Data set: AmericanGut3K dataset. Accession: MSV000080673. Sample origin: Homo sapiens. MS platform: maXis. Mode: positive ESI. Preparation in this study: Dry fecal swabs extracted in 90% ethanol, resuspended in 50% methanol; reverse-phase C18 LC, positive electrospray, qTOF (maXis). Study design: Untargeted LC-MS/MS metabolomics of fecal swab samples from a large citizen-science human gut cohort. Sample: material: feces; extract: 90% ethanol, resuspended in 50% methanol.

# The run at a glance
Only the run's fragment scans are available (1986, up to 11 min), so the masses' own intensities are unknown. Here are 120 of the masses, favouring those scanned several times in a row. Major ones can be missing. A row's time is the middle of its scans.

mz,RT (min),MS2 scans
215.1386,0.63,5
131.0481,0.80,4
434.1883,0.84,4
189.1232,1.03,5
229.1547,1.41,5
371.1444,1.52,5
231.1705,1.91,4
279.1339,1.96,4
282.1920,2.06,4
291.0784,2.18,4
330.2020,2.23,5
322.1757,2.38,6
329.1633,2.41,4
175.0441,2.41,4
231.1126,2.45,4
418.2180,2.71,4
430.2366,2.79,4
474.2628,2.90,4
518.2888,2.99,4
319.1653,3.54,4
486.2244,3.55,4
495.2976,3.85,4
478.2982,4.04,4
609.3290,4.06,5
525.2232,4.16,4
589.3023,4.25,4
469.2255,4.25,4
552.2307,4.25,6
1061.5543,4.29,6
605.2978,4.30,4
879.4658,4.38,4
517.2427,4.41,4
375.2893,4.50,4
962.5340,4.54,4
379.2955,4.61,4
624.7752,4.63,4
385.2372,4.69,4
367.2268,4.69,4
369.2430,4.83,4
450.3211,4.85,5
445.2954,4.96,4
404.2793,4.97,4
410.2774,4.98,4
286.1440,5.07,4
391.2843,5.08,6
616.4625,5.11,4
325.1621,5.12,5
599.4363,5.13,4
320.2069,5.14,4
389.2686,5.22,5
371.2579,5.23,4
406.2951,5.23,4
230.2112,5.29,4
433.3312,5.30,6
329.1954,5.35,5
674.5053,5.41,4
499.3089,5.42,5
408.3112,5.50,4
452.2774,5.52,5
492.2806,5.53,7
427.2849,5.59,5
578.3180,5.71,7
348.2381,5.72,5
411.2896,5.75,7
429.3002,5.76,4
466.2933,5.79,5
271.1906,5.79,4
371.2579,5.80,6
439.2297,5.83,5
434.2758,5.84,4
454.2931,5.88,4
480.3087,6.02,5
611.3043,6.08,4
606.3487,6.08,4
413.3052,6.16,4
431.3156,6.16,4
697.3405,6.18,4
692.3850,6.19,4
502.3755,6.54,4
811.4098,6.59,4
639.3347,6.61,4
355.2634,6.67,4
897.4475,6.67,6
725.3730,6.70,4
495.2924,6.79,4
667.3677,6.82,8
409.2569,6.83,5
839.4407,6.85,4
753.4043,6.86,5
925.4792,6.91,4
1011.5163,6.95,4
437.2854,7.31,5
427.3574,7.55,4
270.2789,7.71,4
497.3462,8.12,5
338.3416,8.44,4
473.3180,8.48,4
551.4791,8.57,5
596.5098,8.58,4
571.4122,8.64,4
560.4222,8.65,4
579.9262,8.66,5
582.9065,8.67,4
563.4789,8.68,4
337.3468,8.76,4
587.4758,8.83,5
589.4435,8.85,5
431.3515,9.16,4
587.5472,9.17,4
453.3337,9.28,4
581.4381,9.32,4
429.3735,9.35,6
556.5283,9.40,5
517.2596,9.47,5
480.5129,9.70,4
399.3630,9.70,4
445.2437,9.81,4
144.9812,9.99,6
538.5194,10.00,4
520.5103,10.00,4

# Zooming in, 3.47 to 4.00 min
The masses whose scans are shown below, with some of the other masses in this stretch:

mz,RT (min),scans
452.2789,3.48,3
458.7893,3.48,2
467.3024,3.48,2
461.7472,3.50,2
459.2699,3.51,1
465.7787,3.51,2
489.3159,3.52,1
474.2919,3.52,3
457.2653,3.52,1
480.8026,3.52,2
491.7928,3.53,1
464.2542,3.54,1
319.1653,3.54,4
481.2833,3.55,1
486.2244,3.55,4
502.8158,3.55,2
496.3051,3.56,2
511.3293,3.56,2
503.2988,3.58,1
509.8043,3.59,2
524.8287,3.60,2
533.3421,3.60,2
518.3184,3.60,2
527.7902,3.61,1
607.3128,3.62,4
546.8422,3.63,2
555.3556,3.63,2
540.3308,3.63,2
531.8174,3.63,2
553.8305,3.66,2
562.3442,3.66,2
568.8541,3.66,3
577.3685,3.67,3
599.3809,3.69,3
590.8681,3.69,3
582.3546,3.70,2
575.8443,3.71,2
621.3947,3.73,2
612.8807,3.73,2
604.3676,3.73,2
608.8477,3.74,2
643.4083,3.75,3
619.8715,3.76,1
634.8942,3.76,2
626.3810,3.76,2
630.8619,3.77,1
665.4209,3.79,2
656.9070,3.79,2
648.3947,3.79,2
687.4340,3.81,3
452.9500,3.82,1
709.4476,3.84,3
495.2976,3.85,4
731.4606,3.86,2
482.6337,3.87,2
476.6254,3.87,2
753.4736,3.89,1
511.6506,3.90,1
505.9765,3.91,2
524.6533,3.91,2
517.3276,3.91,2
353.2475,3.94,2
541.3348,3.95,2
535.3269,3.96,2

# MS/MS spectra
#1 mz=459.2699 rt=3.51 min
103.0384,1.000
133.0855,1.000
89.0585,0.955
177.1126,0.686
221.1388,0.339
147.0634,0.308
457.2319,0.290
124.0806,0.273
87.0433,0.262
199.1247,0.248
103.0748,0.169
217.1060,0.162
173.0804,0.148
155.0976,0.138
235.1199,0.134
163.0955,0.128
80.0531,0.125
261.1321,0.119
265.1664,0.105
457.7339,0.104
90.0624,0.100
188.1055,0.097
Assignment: Fragments with one fitting formula: 103.0384 C4H7O3+, 89.0585 C4H9O2+, 87.0433 C4H7O2+. Often a marker: 89.0585 (polyethylene glycol unit); isomers are possible.

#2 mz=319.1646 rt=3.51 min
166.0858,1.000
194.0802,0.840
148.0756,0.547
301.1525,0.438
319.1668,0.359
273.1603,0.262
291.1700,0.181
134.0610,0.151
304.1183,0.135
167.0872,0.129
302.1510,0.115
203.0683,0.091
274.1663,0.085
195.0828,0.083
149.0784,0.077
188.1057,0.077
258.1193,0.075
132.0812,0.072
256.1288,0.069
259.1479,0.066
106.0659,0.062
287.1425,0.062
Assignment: Likely formula C17H22N2O4 ([M+H]+, ion C17H23N2O4+). (p = 0.93).
Assigned peaks: 106.0659 C7H8N+; 132.0812 C9H10N+; 148.0756 C9H10NO+; 166.0858 C9H12NO2+; 188.1057 C12H14NO+; 194.0802 C10H12NO3+; 273.1603 C16H21N2O2+ (CH2O2 lost); 291.1700 C16H23N2O3+ (CO lost); 301.1525 C17H21N2O3+ (H2O lost); 319.1668 precursor

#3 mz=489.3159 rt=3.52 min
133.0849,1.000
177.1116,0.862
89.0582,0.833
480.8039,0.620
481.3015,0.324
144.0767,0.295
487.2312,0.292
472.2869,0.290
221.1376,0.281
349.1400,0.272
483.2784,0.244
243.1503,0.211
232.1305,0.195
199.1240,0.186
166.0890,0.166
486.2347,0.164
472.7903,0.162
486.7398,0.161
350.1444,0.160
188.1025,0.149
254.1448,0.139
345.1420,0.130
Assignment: Mass differences fit NH3 to 472.2869.

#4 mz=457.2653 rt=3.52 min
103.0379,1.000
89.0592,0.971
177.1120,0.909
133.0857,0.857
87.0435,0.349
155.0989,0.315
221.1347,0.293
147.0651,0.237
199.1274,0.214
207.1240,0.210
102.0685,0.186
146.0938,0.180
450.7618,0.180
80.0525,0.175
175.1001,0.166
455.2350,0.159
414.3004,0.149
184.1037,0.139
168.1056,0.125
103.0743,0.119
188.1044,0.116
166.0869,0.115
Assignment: Ion formula probably C20H41O11+. A better scan would help confirm this. (p = 0.68).
Assigned peaks: 87.0435 C4H7O2+; 89.0592 C4H9O2+; 103.0379 C4H7O3+; 103.0743 C5H11O2+; 133.0857 C6H13O3+; 147.0651 C6H11O4+; 177.1120 C8H17O4+

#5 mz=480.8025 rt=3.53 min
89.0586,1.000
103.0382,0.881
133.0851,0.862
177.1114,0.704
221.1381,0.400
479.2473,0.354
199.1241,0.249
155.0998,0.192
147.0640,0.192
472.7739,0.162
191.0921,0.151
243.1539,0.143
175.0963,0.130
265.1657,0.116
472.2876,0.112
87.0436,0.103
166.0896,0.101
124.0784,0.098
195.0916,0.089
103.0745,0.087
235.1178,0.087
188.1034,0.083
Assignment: Fragments with one fitting formula: 103.0382 C4H7O3+, 89.0586 C4H9O2+, 87.0436 C4H7O2+. Often a marker: 89.0586 (polyethylene glycol unit); isomers are possible.

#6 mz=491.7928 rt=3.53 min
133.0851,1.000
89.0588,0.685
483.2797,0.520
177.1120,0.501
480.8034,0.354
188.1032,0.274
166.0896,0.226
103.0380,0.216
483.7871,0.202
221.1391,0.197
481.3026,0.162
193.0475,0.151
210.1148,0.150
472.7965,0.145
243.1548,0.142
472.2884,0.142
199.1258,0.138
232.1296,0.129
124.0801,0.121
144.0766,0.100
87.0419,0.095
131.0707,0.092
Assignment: Fragments with one fitting formula: 131.0707 C6H11O3+, 103.0380 C4H7O3+, 89.0588 C4H9O2+. Often a marker: 89.0588 (polyethylene glycol unit); isomers are possible.

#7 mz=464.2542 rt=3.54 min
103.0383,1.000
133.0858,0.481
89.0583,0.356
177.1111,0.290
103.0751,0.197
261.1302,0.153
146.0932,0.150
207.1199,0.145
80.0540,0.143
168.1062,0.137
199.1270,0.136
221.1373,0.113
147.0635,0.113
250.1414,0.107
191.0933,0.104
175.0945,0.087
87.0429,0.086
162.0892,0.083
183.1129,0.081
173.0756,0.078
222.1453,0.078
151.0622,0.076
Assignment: Fragments with one fitting formula: 103.0383 C4H7O3+, 87.0429 C4H7O2+.

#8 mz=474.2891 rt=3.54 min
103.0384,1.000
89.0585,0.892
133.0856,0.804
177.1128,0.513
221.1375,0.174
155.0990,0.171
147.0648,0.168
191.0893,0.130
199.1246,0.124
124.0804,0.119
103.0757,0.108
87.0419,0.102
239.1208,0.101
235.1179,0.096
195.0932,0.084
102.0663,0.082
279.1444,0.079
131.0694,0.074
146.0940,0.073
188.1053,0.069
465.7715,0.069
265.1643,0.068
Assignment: Ion formula probably C20H44NO11+. (p = 0.50).
Assigned peaks: 89.0585 C4H9O2+; 103.0384 C4H7O3+; 103.0757 C5H11O2+; 131.0694 C6H11O3+; 133.0856 C6H13O3+; 147.0648 C6H11O4+; 177.1128 C8H17O4+; 221.1375 C10H21O5+; 235.1179 C10H19O6+; 265.1643 C12H25O6+

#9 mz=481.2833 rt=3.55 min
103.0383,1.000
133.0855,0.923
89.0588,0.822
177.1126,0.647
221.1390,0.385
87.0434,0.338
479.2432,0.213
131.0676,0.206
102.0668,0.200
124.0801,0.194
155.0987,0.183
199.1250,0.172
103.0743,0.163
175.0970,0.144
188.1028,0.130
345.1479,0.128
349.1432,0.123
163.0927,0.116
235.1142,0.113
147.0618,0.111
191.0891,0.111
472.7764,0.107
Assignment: Fragments with one fitting formula: 103.0383 C4H7O3+, 89.0588 C4H9O2+, 87.0434 C4H7O2+. Often a marker: 89.0588 (polyethylene glycol unit); isomers are possible.

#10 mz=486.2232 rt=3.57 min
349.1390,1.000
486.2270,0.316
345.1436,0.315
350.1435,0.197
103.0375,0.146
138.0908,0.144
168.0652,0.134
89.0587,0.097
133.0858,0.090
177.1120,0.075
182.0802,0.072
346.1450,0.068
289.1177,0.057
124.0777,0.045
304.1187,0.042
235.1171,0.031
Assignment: Likely formula C25H31N3O7 ([M+H]+, ion C25H32N3O7+). A better scan would help confirm this. (p = 0.71).
Assigned peaks: 138.0908 C8H12NO+; 168.0652 C8H10NO3+; 182.0802 C9H12NO3+; 289.1177 C15H17N2O4+; 304.1187 C16H18NO5+; 345.1436 C18H21N2O5+; 349.1390 C17H21N2O6+; 486.2270 precursor

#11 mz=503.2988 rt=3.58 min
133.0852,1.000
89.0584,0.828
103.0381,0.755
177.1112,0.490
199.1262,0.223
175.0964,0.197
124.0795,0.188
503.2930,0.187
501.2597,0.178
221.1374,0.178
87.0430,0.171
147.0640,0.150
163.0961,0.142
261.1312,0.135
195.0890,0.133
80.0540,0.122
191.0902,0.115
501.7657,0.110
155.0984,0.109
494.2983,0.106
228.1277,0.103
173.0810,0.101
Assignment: Fragments with one fitting formula: 103.0381 C4H7O3+, 87.0430 C4H7O2+.

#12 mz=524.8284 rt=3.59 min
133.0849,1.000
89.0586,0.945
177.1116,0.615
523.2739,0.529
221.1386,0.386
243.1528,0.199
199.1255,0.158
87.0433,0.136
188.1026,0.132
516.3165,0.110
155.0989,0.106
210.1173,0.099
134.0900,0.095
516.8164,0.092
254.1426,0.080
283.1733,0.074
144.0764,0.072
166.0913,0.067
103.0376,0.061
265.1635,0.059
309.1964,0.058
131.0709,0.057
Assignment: Fragments with one fitting formula: 131.0709 C6H11O3+, 89.0586 C4H9O2+, 87.0433 C4H7O2+. Often a marker: 89.0586 (polyethylene glycol unit); isomers are possible.

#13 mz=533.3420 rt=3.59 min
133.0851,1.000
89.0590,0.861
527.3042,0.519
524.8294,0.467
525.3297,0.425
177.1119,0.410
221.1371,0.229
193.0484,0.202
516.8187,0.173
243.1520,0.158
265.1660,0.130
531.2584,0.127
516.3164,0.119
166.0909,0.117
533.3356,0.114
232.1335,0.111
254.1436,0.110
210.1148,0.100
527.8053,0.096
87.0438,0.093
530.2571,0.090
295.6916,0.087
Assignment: Mass differences fit NH3 to 516.3164. Fragments with one fitting formula: 89.0590 C4H9O2+, 87.0438 C4H7O2+. Often a marker: 89.0590 (polyethylene glycol unit); isomers are possible.

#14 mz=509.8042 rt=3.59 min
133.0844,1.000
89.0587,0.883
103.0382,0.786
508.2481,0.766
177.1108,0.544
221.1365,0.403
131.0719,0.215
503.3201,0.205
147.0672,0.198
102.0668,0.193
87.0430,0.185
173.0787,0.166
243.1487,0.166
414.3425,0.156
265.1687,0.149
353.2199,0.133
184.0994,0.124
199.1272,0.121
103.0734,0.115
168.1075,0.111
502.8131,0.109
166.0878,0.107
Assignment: Fragments with one fitting formula: 103.0382 C4H7O3+, 89.0587 C4H9O2+, 87.0430 C4H7O2+. Often a marker: 89.0587 (polyethylene glycol unit); isomers are possible.

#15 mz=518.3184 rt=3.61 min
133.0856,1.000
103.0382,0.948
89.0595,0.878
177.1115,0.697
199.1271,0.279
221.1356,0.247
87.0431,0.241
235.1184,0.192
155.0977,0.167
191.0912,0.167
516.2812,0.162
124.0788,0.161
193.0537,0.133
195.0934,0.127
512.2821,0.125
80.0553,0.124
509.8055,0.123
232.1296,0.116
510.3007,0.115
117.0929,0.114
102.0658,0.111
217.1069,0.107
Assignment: Fragments with one fitting formula: 103.0382 C4H7O3+, 89.0595 C4H9O2+, 87.0431 C4H7O2+. Often a marker: 89.0595 (polyethylene glycol unit); isomers are possible.

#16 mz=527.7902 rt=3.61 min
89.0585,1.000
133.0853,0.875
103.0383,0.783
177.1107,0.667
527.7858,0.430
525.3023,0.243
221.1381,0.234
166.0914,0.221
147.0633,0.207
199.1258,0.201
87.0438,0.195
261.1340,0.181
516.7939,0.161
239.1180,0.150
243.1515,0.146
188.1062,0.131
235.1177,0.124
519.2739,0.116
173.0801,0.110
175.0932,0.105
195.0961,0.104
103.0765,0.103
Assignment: Fragments with one fitting formula: 103.0383 C4H7O3+, 89.0585 C4H9O2+, 87.0438 C4H7O2+. Often a marker: 89.0585 (polyethylene glycol unit); isomers are possible.

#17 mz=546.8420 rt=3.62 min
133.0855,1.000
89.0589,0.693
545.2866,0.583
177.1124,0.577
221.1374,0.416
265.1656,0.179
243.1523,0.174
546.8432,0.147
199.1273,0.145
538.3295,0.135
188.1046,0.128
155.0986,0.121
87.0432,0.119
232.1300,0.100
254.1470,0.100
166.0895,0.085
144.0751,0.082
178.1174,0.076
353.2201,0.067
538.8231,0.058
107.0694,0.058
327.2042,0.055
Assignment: Fragments with one fitting formula: 107.0694 C4H11O3+, 89.0589 C4H9O2+, 87.0432 C4H7O2+. Often a marker: 89.0589 (polyethylene glycol unit); isomers are possible.

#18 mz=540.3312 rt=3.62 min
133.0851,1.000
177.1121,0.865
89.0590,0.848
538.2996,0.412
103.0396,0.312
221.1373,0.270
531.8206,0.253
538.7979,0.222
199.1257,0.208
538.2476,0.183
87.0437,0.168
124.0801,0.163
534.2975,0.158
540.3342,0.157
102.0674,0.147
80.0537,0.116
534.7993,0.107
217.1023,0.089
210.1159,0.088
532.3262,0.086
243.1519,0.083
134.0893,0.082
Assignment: Ion formula probably C30H47NNaO6+. Another ion of the same compound would help confirm this. (p = 0.60).
Assigned peaks: 87.0437 C4H7O2+; 103.0396 C4H7O3+; 540.3342 precursor

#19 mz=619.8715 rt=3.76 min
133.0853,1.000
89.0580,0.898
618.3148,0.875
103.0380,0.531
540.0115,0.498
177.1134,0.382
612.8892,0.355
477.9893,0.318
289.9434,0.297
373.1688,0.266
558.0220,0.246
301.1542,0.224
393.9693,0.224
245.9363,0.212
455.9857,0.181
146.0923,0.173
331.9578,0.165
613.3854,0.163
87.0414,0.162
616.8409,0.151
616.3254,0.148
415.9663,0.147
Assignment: Fragments with one fitting formula: 103.0380 C4H7O3+.

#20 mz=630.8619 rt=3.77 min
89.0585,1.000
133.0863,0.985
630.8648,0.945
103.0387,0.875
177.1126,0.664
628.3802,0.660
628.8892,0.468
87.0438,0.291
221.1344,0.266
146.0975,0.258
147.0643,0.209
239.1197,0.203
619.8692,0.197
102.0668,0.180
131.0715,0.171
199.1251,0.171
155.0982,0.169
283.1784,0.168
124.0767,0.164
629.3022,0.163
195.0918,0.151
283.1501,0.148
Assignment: Fragments with one fitting formula: 133.0863 C6H13O3+, 103.0387 C4H7O3+, 89.0585 C4H9O2+, 87.0438 C4H7O2+. Often a marker: 133.0863 (polyethylene glycol unit), 89.0585 (polyethylene glycol unit); isomers are possible.

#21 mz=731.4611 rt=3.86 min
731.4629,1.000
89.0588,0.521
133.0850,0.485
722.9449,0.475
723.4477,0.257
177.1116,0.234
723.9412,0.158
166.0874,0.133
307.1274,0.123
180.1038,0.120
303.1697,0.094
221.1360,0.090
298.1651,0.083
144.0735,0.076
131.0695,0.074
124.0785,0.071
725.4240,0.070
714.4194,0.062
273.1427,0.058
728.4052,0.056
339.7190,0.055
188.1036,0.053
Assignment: Fragments with one fitting formula: 89.0588 C4H9O2+. Often a marker: 89.0588 (polyethylene glycol unit); isomers are possible.

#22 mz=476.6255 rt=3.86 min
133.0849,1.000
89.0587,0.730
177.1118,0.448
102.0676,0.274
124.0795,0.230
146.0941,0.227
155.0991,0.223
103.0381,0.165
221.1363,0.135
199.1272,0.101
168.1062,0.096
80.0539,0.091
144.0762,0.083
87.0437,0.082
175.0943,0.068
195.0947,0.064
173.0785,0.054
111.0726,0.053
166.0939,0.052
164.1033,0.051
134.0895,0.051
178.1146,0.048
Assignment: Fragments with one fitting formula: 103.0381 C4H7O3+, 89.0587 C4H9O2+, 87.0437 C4H7O2+. Often a marker: 89.0587 (polyethylene glycol unit); isomers are possible.

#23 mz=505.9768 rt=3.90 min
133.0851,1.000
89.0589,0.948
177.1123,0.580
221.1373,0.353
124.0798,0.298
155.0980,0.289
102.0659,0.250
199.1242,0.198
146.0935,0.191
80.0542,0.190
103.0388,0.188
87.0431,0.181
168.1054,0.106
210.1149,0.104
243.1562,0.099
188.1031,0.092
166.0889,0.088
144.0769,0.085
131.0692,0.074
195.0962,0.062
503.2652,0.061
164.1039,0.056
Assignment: Fragments with one fitting formula: 103.0388 C4H7O3+, 89.0589 C4H9O2+, 87.0431 C4H7O2+. Often a marker: 89.0589 (polyethylene glycol unit); isomers are possible.

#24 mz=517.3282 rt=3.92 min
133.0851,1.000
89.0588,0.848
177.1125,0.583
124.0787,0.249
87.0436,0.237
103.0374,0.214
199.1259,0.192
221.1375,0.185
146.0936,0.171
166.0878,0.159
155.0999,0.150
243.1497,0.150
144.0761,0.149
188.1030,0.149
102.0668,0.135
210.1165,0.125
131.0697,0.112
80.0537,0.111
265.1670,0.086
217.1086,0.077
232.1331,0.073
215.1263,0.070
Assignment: Ion formula probably C27H50O7P+. A better scan would help confirm this. (p = 0.65).
Assigned peaks: 87.0436 C4H7O2+; 131.0697 C6H11O3+; 215.1263 C11H19O4+

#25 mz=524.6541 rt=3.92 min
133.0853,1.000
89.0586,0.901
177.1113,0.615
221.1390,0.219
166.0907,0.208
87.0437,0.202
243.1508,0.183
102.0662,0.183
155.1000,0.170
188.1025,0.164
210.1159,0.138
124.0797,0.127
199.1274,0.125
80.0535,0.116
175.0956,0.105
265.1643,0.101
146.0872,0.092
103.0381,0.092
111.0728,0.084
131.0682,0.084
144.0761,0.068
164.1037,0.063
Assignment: Fragments with one fitting formula: 144.0761 C5H10N3O2+, 103.0381 C4H7O3+, 89.0586 C4H9O2+, 87.0437 C4H7O2+. Often a marker: 89.0586 (polyethylene glycol unit); isomers are possible.

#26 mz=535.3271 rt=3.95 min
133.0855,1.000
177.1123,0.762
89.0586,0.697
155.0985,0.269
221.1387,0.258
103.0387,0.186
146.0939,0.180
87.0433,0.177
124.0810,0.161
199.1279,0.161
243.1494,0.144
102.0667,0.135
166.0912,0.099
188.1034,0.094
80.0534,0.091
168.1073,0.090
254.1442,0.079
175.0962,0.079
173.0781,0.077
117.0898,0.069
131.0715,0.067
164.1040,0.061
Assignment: Ion formula probably C30H47O8+. A better scan would help confirm this. (p = 0.81).
Assigned peaks: 87.0433 C4H7O2+; 103.0387 C4H7O3+; 117.0898 C6H13O2+; 175.0962 C8H15O4+

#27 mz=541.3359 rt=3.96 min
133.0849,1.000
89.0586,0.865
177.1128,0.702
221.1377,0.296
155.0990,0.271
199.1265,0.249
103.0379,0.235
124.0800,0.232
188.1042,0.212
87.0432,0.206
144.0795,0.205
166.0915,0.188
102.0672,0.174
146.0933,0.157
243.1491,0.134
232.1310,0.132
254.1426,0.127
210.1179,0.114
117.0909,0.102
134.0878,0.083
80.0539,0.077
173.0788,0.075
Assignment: Fragments with one fitting formula: 103.0379 C4H7O3+, 89.0586 C4H9O2+, 87.0432 C4H7O2+. Often a marker: 89.0586 (polyethylene glycol unit); isomers are possible.

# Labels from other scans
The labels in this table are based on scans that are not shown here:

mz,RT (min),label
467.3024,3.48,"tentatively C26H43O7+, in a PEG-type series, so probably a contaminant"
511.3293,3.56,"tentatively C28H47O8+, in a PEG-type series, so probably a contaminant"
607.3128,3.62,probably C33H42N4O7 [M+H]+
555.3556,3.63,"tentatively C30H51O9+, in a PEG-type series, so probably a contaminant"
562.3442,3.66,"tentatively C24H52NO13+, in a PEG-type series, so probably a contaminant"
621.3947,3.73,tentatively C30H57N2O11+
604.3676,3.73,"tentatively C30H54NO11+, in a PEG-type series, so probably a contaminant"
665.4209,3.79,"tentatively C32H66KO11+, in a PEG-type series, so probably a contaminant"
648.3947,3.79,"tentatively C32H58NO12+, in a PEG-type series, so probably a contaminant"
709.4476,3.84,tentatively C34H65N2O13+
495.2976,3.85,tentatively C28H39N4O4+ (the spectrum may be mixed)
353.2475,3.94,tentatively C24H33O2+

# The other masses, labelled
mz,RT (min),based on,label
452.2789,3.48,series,"likely a PEG-type polymer or detergent, one of a series with steps of C2H4O"
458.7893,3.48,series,"likely a PEG-type polymer or detergent, one of a series with steps of C2H4O"
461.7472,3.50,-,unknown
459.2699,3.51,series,"likely a PEG-type polymer or detergent, one of a series with steps of C2H4O"
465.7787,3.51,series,"likely a PEG-type polymer or detergent, one of a series with steps of C2H4O"
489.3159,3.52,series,"likely a PEG-type polymer or detergent, one of a series with steps of C2H4O"
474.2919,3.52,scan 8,"tentatively C20H44NO11+, in a PEG-type series, so probably a contaminant"
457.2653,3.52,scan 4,"tentatively C20H41O11+, in a PEG-type series, so probably a contaminant"
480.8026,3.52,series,"likely a PEG-type polymer or detergent, one of a series with steps of C2H4O"
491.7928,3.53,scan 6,unknown
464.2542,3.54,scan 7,unknown
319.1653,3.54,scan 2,probably C17H22N2O4 [M+H]+
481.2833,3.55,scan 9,unknown
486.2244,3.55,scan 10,probably C25H31N3O7 [M+H]+
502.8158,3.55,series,"likely a PEG-type polymer or detergent, one of a series with steps of C2H4O"
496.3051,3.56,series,"likely a PEG-type polymer or detergent, one of a series with steps of C2H4O"
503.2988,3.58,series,"likely a PEG-type polymer or detergent, one of a series with steps of C2H4O"
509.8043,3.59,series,"likely a PEG-type polymer or detergent, one of a series with steps of C2H4O"
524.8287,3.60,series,"likely a PEG-type polymer or detergent, one of a series with steps of C2H4O"
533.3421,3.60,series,"likely a PEG-type polymer or detergent, one of a series with steps of C2H4O"
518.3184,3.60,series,"likely a PEG-type polymer or detergent, one of a series with steps of C2H4O"
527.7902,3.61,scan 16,unknown
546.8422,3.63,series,"likely a PEG-type polymer or detergent, one of a series with steps of C2H4O"
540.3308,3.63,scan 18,"tentatively C30H47NNaO6+, in a PEG-type series, so probably a contaminant"
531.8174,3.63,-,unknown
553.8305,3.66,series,"likely a PEG-type polymer or detergent, one of a series with steps of C2H4O"
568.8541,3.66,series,"likely a PEG-type polymer or detergent, one of a series with steps of C2H4O"
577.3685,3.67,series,"likely a PEG-type polymer or detergent, one of a series with steps of C2H4O"
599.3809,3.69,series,"likely a PEG-type polymer or detergent, one of a series with steps of C2H4O"
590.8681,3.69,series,"likely a PEG-type polymer or detergent, one of a series with steps of C2H4O"
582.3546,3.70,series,"likely a PEG-type polymer or detergent, one of a series with steps of C2H4O"
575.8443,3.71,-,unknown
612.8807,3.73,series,"likely a PEG-type polymer or detergent, one of a series with steps of C2H4O"
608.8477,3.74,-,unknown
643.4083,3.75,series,"likely a PEG-type polymer or detergent, one of a series with steps of C2H4O"
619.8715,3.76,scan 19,unknown
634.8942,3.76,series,"likely a PEG-type polymer or detergent, one of a series with steps of C2H4O"
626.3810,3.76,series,"likely a PEG-type polymer or detergent, one of a series with steps of C2H4O"
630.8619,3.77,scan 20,unknown
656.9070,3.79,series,"likely a PEG-type polymer or detergent, one of a series with steps of C2H4O"
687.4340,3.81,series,"likely a PEG-type polymer or detergent, one of a series with steps of C2H4O"
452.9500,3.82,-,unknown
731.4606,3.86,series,"likely a PEG-type polymer or detergent, one of a series with steps of C2H4O"
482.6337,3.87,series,"likely a PEG-type polymer or detergent, one of a series with steps of C2H4O"
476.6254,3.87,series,"likely a PEG-type polymer or detergent, one of a series with steps of C2H4O"
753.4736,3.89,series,"likely a PEG-type polymer or detergent, one of a series with steps of C2H4O"
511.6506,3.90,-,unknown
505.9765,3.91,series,"likely a PEG-type polymer or detergent, one of a series with steps of C2H4O"
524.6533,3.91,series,"likely a PEG-type polymer or detergent, one of a series with steps of C2H4O"
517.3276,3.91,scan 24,tentatively C27H50O7P+
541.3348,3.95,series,"likely a PEG-type polymer or detergent, one of a series with steps of C2H4O"
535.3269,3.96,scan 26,"tentatively C30H47O8+, in a PEG-type series, so probably a contaminant"